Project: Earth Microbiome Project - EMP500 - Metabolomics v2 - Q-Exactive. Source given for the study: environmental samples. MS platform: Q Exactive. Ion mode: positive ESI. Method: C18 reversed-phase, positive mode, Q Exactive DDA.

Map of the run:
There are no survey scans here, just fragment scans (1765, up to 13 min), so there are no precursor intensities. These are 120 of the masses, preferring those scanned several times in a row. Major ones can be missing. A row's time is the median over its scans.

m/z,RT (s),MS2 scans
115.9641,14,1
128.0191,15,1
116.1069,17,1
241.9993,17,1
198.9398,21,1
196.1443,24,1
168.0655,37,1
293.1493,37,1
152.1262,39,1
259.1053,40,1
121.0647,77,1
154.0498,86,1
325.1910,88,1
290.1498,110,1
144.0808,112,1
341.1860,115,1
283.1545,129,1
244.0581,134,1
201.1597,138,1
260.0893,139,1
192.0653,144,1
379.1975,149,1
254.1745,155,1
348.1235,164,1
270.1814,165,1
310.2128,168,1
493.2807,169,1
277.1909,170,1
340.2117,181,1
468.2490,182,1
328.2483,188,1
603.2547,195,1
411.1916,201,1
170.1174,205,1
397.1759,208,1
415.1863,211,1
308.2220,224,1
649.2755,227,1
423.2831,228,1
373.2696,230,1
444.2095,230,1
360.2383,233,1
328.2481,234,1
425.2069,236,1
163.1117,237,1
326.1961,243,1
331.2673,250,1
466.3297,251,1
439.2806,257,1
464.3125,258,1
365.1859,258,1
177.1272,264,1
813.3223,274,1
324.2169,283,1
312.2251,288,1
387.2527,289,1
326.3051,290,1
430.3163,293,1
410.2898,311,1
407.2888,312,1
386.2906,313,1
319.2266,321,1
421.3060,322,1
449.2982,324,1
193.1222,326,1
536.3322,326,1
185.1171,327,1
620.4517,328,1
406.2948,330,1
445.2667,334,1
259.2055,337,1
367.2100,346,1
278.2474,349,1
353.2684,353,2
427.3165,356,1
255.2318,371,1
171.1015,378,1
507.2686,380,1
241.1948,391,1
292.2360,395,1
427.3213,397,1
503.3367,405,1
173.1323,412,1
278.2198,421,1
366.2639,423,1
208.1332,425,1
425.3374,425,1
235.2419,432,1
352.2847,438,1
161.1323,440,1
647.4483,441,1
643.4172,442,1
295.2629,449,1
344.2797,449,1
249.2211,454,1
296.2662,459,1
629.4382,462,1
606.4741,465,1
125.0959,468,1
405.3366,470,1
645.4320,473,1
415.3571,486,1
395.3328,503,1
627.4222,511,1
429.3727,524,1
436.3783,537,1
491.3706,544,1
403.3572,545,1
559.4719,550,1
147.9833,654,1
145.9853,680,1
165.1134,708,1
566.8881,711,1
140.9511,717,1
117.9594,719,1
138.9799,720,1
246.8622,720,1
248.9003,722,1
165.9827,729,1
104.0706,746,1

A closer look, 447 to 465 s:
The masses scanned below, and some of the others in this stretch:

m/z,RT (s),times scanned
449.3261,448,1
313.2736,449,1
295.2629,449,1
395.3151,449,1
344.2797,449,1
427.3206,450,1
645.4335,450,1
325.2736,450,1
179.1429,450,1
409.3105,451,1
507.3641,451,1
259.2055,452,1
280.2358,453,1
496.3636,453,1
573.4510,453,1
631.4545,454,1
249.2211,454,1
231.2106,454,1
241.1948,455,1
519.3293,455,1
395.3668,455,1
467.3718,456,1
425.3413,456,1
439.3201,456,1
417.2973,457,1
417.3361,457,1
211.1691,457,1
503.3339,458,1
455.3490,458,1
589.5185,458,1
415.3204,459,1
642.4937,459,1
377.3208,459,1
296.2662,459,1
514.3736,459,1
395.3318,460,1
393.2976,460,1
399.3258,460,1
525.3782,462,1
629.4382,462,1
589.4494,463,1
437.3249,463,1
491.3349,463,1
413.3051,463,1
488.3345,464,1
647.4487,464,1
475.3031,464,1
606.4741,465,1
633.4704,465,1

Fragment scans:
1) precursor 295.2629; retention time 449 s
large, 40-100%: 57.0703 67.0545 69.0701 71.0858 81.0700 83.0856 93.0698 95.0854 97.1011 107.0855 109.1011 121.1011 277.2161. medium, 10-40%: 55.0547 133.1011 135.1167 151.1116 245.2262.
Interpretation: Ion formula C19H35O2+; adduct and structure open. Confidence 1.00. Likely class: Fatty Acyls.
Annotated peaks: 55.0547 C4H7+; 57.0703 C4H9+; 67.0545 C5H7+; 69.0701 C5H9+; 71.0858 C5H11+; 81.0700 C6H9+; 83.0856 C6H11+; 93.0698 C7H9+; 95.0854 C7H11+; 97.1011 C7H13+; 107.0855 C8H11+; 109.1011 C8H13+; 151.1116 C10H15O+; 245.2262 C18H29+

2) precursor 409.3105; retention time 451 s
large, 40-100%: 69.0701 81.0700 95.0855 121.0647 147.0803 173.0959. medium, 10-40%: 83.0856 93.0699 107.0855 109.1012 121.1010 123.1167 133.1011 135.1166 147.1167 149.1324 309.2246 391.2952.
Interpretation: Tentative composition C28H41O2+. Confidence 0.70.
Annotated peaks: 69.0701 C5H9+; 81.0700 C6H9+; 83.0856 C6H11+; 93.0699 C7H9+; 95.0855 C7H11+; 107.0855 C8H11+; 109.1012 C8H13+; 121.0647 C8H9O+; 123.1167 C9H15+; 147.0803 C10H11O+; 147.1167 C11H15+; 149.1324 C11H17+; 173.0959 C12H13O+

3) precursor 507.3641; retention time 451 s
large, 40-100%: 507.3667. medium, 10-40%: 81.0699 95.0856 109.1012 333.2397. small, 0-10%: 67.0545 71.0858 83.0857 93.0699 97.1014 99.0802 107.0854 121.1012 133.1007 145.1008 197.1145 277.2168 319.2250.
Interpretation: Low-mass fragments fit 145.1008 C11H13+, 109.1012 C8H13+, 107.0854 C8H11+, 99.0802 C6H11O+, 97.1014 C7H13+, 95.0856 C7H11+, 93.0699 C7H9+, 83.0857 C6H11+, 81.0699 C6H9+, 71.0858 C5H11+, 67.0545 C5H7+. No formula scored well. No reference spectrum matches.

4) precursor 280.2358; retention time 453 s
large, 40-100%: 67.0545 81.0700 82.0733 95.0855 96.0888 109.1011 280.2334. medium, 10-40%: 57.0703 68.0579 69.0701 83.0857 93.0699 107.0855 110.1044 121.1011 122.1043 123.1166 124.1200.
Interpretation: Ion formula C18H31O2+; adduct and structure open. Confidence 0.98. Likely class: Fatty Acyls. What was isolated is the M+1 isotope of that ion.

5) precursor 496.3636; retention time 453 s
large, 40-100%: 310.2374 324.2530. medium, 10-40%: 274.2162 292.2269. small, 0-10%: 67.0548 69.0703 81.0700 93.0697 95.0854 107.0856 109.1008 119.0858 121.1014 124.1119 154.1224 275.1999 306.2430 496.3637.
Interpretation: Tentative composition C28H50NO6+. Confidence 0.87.
Annotated peaks: 81.0700 C6H9+; 93.0697 C7H9+; 95.0854 C7H11+; 109.1008 C8H13+; 124.1119 C8H14N+; 154.1224 C9H16NO+; 274.2162 C18H28NO+; 275.1999 C18H27O2+; 292.2269 C18H30NO2+; 306.2430 C19H32NO2+; 310.2374 C18H32NO3+; 324.2530 C19H34NO3+; 496.3637 precursor

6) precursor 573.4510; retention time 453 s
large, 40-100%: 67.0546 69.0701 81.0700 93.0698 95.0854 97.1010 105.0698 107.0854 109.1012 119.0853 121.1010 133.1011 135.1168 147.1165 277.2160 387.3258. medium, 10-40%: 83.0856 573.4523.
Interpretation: Tentative composition C36H61O5+. This ion alone may not settle the call. Confidence 0.52.
Annotated peaks: 67.0546 C5H7+; 69.0701 C5H9+; 81.0700 C6H9+; 83.0856 C6H11+; 93.0698 C7H9+; 95.0854 C7H11+; 97.1010 C7H13+; 105.0698 C8H9+; 107.0854 C8H11+; 109.1012 C8H13+; 119.0853 C9H11+; 147.1165 C11H15+; 277.2160 C18H29O2+; 387.3258 C26H43O2+; 573.4523 precursor

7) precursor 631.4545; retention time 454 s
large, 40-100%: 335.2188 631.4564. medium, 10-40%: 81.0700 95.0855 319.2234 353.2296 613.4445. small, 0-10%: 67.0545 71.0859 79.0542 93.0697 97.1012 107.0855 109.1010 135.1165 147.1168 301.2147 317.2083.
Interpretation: C36H64NaO7+; most likely C36H64O7 as [M+Na]+. No structure assigned. Confidence 0.93.
Annotated peaks: 67.0545 C5H7+; 71.0859 C5H11+; 79.0542 C6H7+; 81.0700 C6H9+; 93.0697 C7H9+; 95.0855 C7H11+; 97.1012 C7H13+; 107.0855 C8H11+; 109.1010 C8H13+; 147.1168 C11H15+; 317.2083 C18H30NaO3+; 319.2234 C18H32NaO3+; 335.2188 C18H32NaO4+; 353.2296 C18H34NaO5+; 613.4445 C36H62NaO6+; 631.4564 precursor

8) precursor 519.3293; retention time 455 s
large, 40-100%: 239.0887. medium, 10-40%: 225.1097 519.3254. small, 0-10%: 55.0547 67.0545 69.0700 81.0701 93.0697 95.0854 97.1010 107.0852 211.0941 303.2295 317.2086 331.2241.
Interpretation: C28H48NaO7+; most likely C28H48O7 as [M+Na]+. No structure assigned. This scan alone may not settle the call. Confidence 0.86.
Annotated peaks: 225.1097 C10H18NaO4+; 239.0887 C10H16NaO5+; 317.2086 C18H30NaO3+; 519.3254 precursor

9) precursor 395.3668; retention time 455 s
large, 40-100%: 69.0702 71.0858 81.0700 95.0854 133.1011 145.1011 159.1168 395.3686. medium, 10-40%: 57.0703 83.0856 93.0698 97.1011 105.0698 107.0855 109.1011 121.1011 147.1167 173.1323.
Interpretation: C29H47+; most likely C29H50O2 as [M+H-2H2O]+. No structure assigned. Confidence 0.86. Likely class: Steroids and steroid derivatives.
Annotated peaks: 57.0703 C4H9+; 69.0702 C5H9+; 71.0858 C5H11+; 81.0700 C6H9+; 83.0856 C6H11+; 93.0698 C7H9+; 95.0854 C7H11+; 97.1011 C7H13+; 105.0698 C8H9+; 107.0855 C8H11+; 109.1011 C8H13+; 145.1011 C11H13+; 147.1167 C11H15+; 159.1168 C12H15+; 173.1323 C13H17+; 395.3686 precursor

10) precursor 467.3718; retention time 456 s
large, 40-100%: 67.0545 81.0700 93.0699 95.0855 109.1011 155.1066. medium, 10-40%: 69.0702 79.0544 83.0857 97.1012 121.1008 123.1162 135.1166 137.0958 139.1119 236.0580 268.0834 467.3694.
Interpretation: Ion formula C28H51O5+; adduct and structure open. Confidence 0.99.
Annotated peaks: 67.0545 C5H7+; 69.0702 C5H9+; 79.0544 C6H7+; 81.0700 C6H9+; 83.0857 C6H11+; 93.0699 C7H9+; 95.0855 C7H11+; 97.1012 C7H13+; 109.1011 C8H13+; 123.1162 C9H15+; 137.0958 C9H13O+; 139.1119 C9H15O+; 155.1066 C9H15O2+; 467.3694 precursor

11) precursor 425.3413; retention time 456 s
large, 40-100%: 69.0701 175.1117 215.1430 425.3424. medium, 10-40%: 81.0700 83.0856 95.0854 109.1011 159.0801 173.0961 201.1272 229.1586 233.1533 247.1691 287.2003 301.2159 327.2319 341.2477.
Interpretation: Low-mass fragments fit 109.1011 C8H13+, 95.0854 C7H11+, 83.0856 C6H11+, 81.0700 C6H9+, 69.0701 C5H9+. No formula scored well. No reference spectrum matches.

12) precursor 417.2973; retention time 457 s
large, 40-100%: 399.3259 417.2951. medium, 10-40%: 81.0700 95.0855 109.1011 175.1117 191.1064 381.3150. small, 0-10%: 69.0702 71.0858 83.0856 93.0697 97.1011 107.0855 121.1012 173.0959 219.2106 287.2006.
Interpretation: Tentative composition C24H42NaO4+. This ion alone may not settle the call. Confidence 0.88.
Annotated peaks: 69.0702 C5H9+; 71.0858 C5H11+; 81.0700 C6H9+; 83.0856 C6H11+; 93.0697 C7H9+; 95.0855 C7H11+; 97.1011 C7H13+; 107.0855 C8H11+; 109.1011 C8H13+; 173.0959 C12H13O+; 175.1117 C12H15O+; 191.1064 C12H15O2+; 219.2106 C16H27+; 417.2951 precursor

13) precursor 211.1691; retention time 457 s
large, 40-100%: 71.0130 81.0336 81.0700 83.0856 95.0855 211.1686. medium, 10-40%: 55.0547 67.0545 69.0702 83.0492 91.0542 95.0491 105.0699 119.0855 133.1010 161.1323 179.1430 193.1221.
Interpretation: C13H23O2+; most likely C13H22O2 as [M+H]+. No structure assigned. Confidence 0.77.
Annotated peaks: 55.0547 C4H7+; 67.0545 C5H7+; 69.0702 C5H9+; 71.0130 C3H3O2+; 81.0336 C5H5O+; 81.0700 C6H9+; 83.0492 C5H7O+; 83.0856 C6H11+; 91.0542 C7H7+; 95.0491 C6H7O+; 95.0855 C7H11+; 105.0699 C8H9+; 161.1323 C12H17+; 179.1430 C12H19O+; 211.1686 precursor

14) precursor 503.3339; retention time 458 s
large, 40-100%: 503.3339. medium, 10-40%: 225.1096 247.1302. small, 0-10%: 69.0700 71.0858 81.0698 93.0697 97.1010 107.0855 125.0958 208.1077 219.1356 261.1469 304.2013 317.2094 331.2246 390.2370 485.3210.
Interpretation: Tentative composition C28H48NaO6+. This scan alone may not settle the call. Confidence 0.76.
Annotated peaks: 69.0700 C5H9+; 71.0858 C5H11+; 81.0698 C6H9+; 93.0697 C7H9+; 97.1010 C7H13+; 107.0855 C8H11+; 125.0958 C8H13O+; 219.1356 C12H20NaO2+; 225.1096 C10H18NaO4+; 247.1302 C13H20NaO3+; 261.1469 C14H22NaO3+; 317.2094 C18H30NaO3+; 331.2246 C19H32NaO3+; 390.2370 C21H35NaO5+•; 503.3339 precursor

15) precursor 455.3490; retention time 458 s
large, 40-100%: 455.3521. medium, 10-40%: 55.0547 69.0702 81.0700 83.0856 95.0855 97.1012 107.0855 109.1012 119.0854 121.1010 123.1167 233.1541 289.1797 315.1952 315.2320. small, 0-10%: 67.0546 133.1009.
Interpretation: Low-mass fragments fit 123.1167 C9H15+, 119.0854 C9H11+, 109.1012 C8H13+, 107.0855 C8H11+, 97.1012 C7H13+, 95.0855 C7H11+, 83.0856 C6H11+, 81.0700 C6H9+, 69.0702 C5H9+, 67.0546 C5H7+, 55.0547 C4H7+. Ranked ion formulas (unconfirmed): C25H47N2O5+, score 0.24. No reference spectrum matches.

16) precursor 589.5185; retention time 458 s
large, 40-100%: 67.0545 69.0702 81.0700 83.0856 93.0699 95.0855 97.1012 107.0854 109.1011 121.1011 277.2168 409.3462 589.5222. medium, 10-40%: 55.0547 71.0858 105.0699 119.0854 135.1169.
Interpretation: Tentative composition C38H69O4+. Confidence 0.80.
Annotated peaks: 55.0547 C4H7+; 67.0545 C5H7+; 69.0702 C5H9+; 71.0858 C5H11+; 81.0700 C6H9+; 83.0856 C6H11+; 93.0699 C7H9+; 95.0855 C7H11+; 97.1012 C7H13+; 105.0699 C8H9+; 107.0854 C8H11+; 109.1011 C8H13+; 119.0854 C9H11+; 277.2168 C18H29O2+; 589.5222 precursor

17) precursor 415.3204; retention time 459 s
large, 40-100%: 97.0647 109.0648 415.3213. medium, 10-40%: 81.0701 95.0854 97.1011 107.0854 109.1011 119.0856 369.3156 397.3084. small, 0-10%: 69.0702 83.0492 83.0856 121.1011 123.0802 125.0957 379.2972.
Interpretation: [M+H]+ of C27H42O3; a weak lead is Delta4-dafachronate, CC(CCCC(C)C1CCC2C3CCC4=CC(=O)CCC4(C)C3CCC12C)C(=O)O or something close to it. Confidence 0.51. Likely class: Steroids and steroid derivatives.
Ranked candidates for C27H42O3 [M+H]+: 0.35 Delta4-dafachronate, CC(CCCC(C)C1CCC2C3CCC4=CC(=O)CCC4(C)C3CCC12C)C(=O)O; 0.05 CC(C)CCCC(C(=O)O)C1CCC2C3CCC4=CC(=O)CCC4(C)C3CCC12C (in silico); 0.60 none of these
Annotated peaks: 69.0702 C5H9+; 81.0701 C6H9+; 83.0492 C5H7O+; 83.0856 C6H11+; 95.0854 C7H11+; 97.0647 C6H9O+; 97.1011 C7H13+; 107.0854 C8H11+; 109.0648 C7H9O+; 109.1011 C8H13+; 119.0856 C9H11+; 123.0802 C8H11O+; 125.0957 C8H13O+; 369.3156 C26H41O+; 415.3213 precursor

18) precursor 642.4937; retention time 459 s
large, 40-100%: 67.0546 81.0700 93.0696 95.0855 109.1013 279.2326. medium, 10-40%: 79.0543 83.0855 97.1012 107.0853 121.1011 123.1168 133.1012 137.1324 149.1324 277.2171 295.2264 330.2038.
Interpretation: Ranked ion formulas (unconfirmed): C36H68NO8+, score 0.87. Under C36H68NO8+: assigned product ions: 295.2264 C18H31O3+, 279.2326 C18H31O2+, 149.1324 C11H17+, 137.1324 C10H17+, 123.1168 C9H15+, 109.1013 C8H13+, 107.0853 C8H11+, 97.1012 C7H13+, 95.0855 C7H11+, 93.0696 C7H9+, 83.0855 C6H11+, 81.0700 C6H9+, 79.0543 C6H7+, 67.0546 C5H7+. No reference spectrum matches.

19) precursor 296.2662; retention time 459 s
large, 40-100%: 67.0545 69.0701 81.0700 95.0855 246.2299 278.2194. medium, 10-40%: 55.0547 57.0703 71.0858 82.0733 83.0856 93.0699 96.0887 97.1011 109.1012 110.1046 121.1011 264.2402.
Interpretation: Ion formula C19H35O2+; adduct and structure open. Confidence 0.98. Likely class: Fatty Acyls. What was isolated is the M+1 isotope of that ion.

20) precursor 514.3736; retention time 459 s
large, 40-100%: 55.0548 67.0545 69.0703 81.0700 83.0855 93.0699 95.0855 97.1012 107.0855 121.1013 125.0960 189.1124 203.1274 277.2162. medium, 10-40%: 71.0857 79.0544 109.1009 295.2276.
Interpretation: Elutes with scan 8, and together they fit one molecule, C28H48O7, as [M+Na]+ there and [M+NH4]+ here. So this ion is probably C28H52NO7+.
Annotated peaks: 55.0548 C4H7+; 67.0545 C5H7+; 69.0703 C5H9+; 71.0857 C5H11+; 79.0544 C6H7+; 81.0700 C6H9+; 83.0855 C6H11+; 93.0699 C7H9+; 95.0855 C7H11+; 97.1012 C7H13+; 107.0855 C8H11+; 109.1009 C8H13+; 125.0960 C8H13O+; 189.1124 C9H17O4+; 203.1274 C10H19O4+; 277.2162 C18H29O2+; 295.2276 C18H31O3+

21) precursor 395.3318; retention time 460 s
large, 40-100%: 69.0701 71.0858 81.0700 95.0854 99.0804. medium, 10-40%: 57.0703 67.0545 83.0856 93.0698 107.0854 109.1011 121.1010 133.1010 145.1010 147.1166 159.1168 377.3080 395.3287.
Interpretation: Tentative composition C28H43O+. This scan alone may not settle the call. Confidence 0.78.
Annotated peaks: 57.0703 C4H9+; 67.0545 C5H7+; 69.0701 C5H9+; 71.0858 C5H11+; 81.0700 C6H9+; 83.0856 C6H11+; 93.0698 C7H9+; 95.0854 C7H11+; 99.0804 C6H11O+; 107.0854 C8H11+; 109.1011 C8H13+; 145.1010 C11H13+; 147.1166 C11H15+; 159.1168 C12H15+; 395.3287 precursor

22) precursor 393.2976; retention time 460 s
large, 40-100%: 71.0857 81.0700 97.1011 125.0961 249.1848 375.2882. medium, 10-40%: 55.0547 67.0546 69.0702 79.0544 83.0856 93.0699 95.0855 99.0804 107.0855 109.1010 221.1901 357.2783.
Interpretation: Low-mass fragments fit 125.0961 C8H13O+, 109.1010 C8H13+, 107.0855 C8H11+, 99.0804 C6H11O+, 97.1011 C7H13+, 95.0855 C7H11+, 93.0699 C7H9+, 83.0856 C6H11+, 81.0700 C6H9+, 79.0544 C6H7+, 71.0857 C5H11+, 69.0702 C5H9+, 67.0546 C5H7+, 55.0547 C4H7+. No formula scored well. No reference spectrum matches.

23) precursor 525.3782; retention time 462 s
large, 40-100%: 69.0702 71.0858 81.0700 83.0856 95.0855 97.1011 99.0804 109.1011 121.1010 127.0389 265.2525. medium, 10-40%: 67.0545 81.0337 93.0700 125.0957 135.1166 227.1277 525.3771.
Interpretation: Tentative composition C30H53O7+. Confidence 0.80.
Annotated peaks: 67.0545 C5H7+; 69.0702 C5H9+; 71.0858 C5H11+; 81.0337 C5H5O+; 81.0700 C6H9+; 83.0856 C6H11+; 93.0700 C7H9+; 95.0855 C7H11+; 97.1011 C7H13+; 99.0804 C6H11O+; 109.1011 C8H13+; 125.0957 C8H13O+; 127.0389 C6H7O3+; 227.1277 C12H19O4+; 265.2525 C18H33O+; 525.3771 precursor

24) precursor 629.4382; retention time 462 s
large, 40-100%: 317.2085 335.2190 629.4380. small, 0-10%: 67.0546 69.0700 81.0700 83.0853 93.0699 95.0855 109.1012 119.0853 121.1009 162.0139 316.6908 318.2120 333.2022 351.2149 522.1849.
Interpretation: C36H62NaO7+; most likely C36H62O7 as [M+Na]+. No structure assigned. Confidence 0.85. Likely class: Fatty Acyls.
Annotated peaks: 81.0700 C6H9+; 93.0699 C7H9+; 95.0855 C7H11+; 317.2085 C18H30NaO3+; 335.2190 C18H32NaO4+; 629.4380 precursor

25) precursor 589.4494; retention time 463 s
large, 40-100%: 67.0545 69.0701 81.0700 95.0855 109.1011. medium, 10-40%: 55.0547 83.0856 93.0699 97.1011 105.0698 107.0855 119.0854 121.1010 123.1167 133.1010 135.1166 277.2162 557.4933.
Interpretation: Low-mass fragments fit 123.1167 C9H15+, 119.0854 C9H11+, 109.1011 C8H13+, 107.0855 C8H11+, 105.0698 C8H9+, 97.1011 C7H13+, 95.0855 C7H11+, 93.0699 C7H9+, 83.0856 C6H11+, 81.0700 C6H9+, 69.0701 C5H9+, 67.0545 C5H7+, 55.0547 C4H7+. Ranked ion formulas (unconfirmed): C33H65O6S+, score 0.11. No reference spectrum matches.

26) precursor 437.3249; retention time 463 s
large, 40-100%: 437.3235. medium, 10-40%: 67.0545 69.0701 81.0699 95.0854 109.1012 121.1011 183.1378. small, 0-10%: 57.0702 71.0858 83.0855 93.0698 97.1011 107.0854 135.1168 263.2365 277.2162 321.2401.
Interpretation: Ranked ion formulas (unconfirmed): C26H45O5+, score 0.56. Top candidate: [M+H]+ of C26H44O5. Under C26H45O5+: assigned ions: 277.2162 C18H29O2+, 263.2365 C18H31O+, 183.1378 C11H19O2+, 109.1012 C8H13+, 107.0854 C8H11+, 97.1011 C7H13+, 95.0854 C7H11+, 93.0698 C7H9+, 83.0855 C6H11+, 81.0699 C6H9+, 71.0858 C5H11+, 69.0701 C5H9+, 67.0545 C5H7+, 57.0702 C4H9+. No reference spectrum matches.

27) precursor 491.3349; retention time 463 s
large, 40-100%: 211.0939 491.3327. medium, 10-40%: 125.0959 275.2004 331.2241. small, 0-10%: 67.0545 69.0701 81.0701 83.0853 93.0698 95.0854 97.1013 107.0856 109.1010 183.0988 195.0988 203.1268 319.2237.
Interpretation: Low-mass fragments fit 125.0959 C8H13O+, 109.1010 C8H13+, 107.0856 C8H11+, 97.1013 C7H13+, 95.0854 C7H11+, 93.0698 C7H9+, 81.0701 C6H9+, 67.0545 C5H7+. No formula scored well. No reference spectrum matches.

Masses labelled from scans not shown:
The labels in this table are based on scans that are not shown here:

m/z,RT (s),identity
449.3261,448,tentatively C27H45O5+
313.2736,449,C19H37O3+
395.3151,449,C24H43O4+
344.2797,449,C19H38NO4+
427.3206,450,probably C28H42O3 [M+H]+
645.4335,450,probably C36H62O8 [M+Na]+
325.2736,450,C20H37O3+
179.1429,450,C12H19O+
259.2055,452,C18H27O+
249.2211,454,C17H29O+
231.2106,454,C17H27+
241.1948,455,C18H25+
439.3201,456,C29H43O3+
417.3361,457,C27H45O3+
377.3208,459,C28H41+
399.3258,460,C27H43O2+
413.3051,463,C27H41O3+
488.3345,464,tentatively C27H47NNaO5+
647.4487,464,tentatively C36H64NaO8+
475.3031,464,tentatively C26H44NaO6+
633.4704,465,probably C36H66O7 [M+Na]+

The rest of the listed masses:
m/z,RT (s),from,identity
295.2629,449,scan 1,C19H35O2+
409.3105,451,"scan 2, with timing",probably [M+H-H2O]+ of the molecule that gives 427.3206 (C28H42O3)
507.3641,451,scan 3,no label
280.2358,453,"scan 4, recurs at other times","perhaps an isotope peak of C18H31O2+ (perhaps background, or a peak's tail)"
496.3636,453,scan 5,tentatively C28H50NO6+
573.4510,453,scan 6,tentatively C36H61O5+
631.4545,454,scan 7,probably C36H64O7 [M+Na]+
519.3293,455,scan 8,probably C28H48O7 [M+Na]+
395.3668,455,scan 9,probably C29H50O2 [M+H-2H2O]+
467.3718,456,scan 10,C28H51O5+
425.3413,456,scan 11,no label
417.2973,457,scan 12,tentatively C24H42NaO4+
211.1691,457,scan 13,probably C13H22O2 [M+H]+
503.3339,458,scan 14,tentatively C28H48NaO6+
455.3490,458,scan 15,no label
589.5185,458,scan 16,tentatively C38H69O4+
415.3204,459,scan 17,"tentatively Delta4-dafachronate or an isomer, C27H42O3 [M+H]+"
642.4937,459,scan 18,no label
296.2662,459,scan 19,perhaps an isotope peak of C19H35O2+
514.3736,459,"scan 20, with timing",probably [M+NH4]+ of the molecule that gives 519.3293 (C28H48O7)
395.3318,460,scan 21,tentatively C28H43O+
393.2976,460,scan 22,no label
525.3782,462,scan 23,tentatively C30H53O7+
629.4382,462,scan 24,probably C36H62O7 [M+Na]+
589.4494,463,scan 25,no label
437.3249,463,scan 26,no label
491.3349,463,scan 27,no label
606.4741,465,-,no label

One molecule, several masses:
- At 450 s, 2 masses probably come from one molecule, C28H42O3: 427.3206 [M+H]+ and 409.3105 [M+H-H2O]+.
- At 455 s, 2 masses probably come from one molecule, C28H48O7: 519.3293 [M+Na]+ and 514.3736 [M+NH4]+.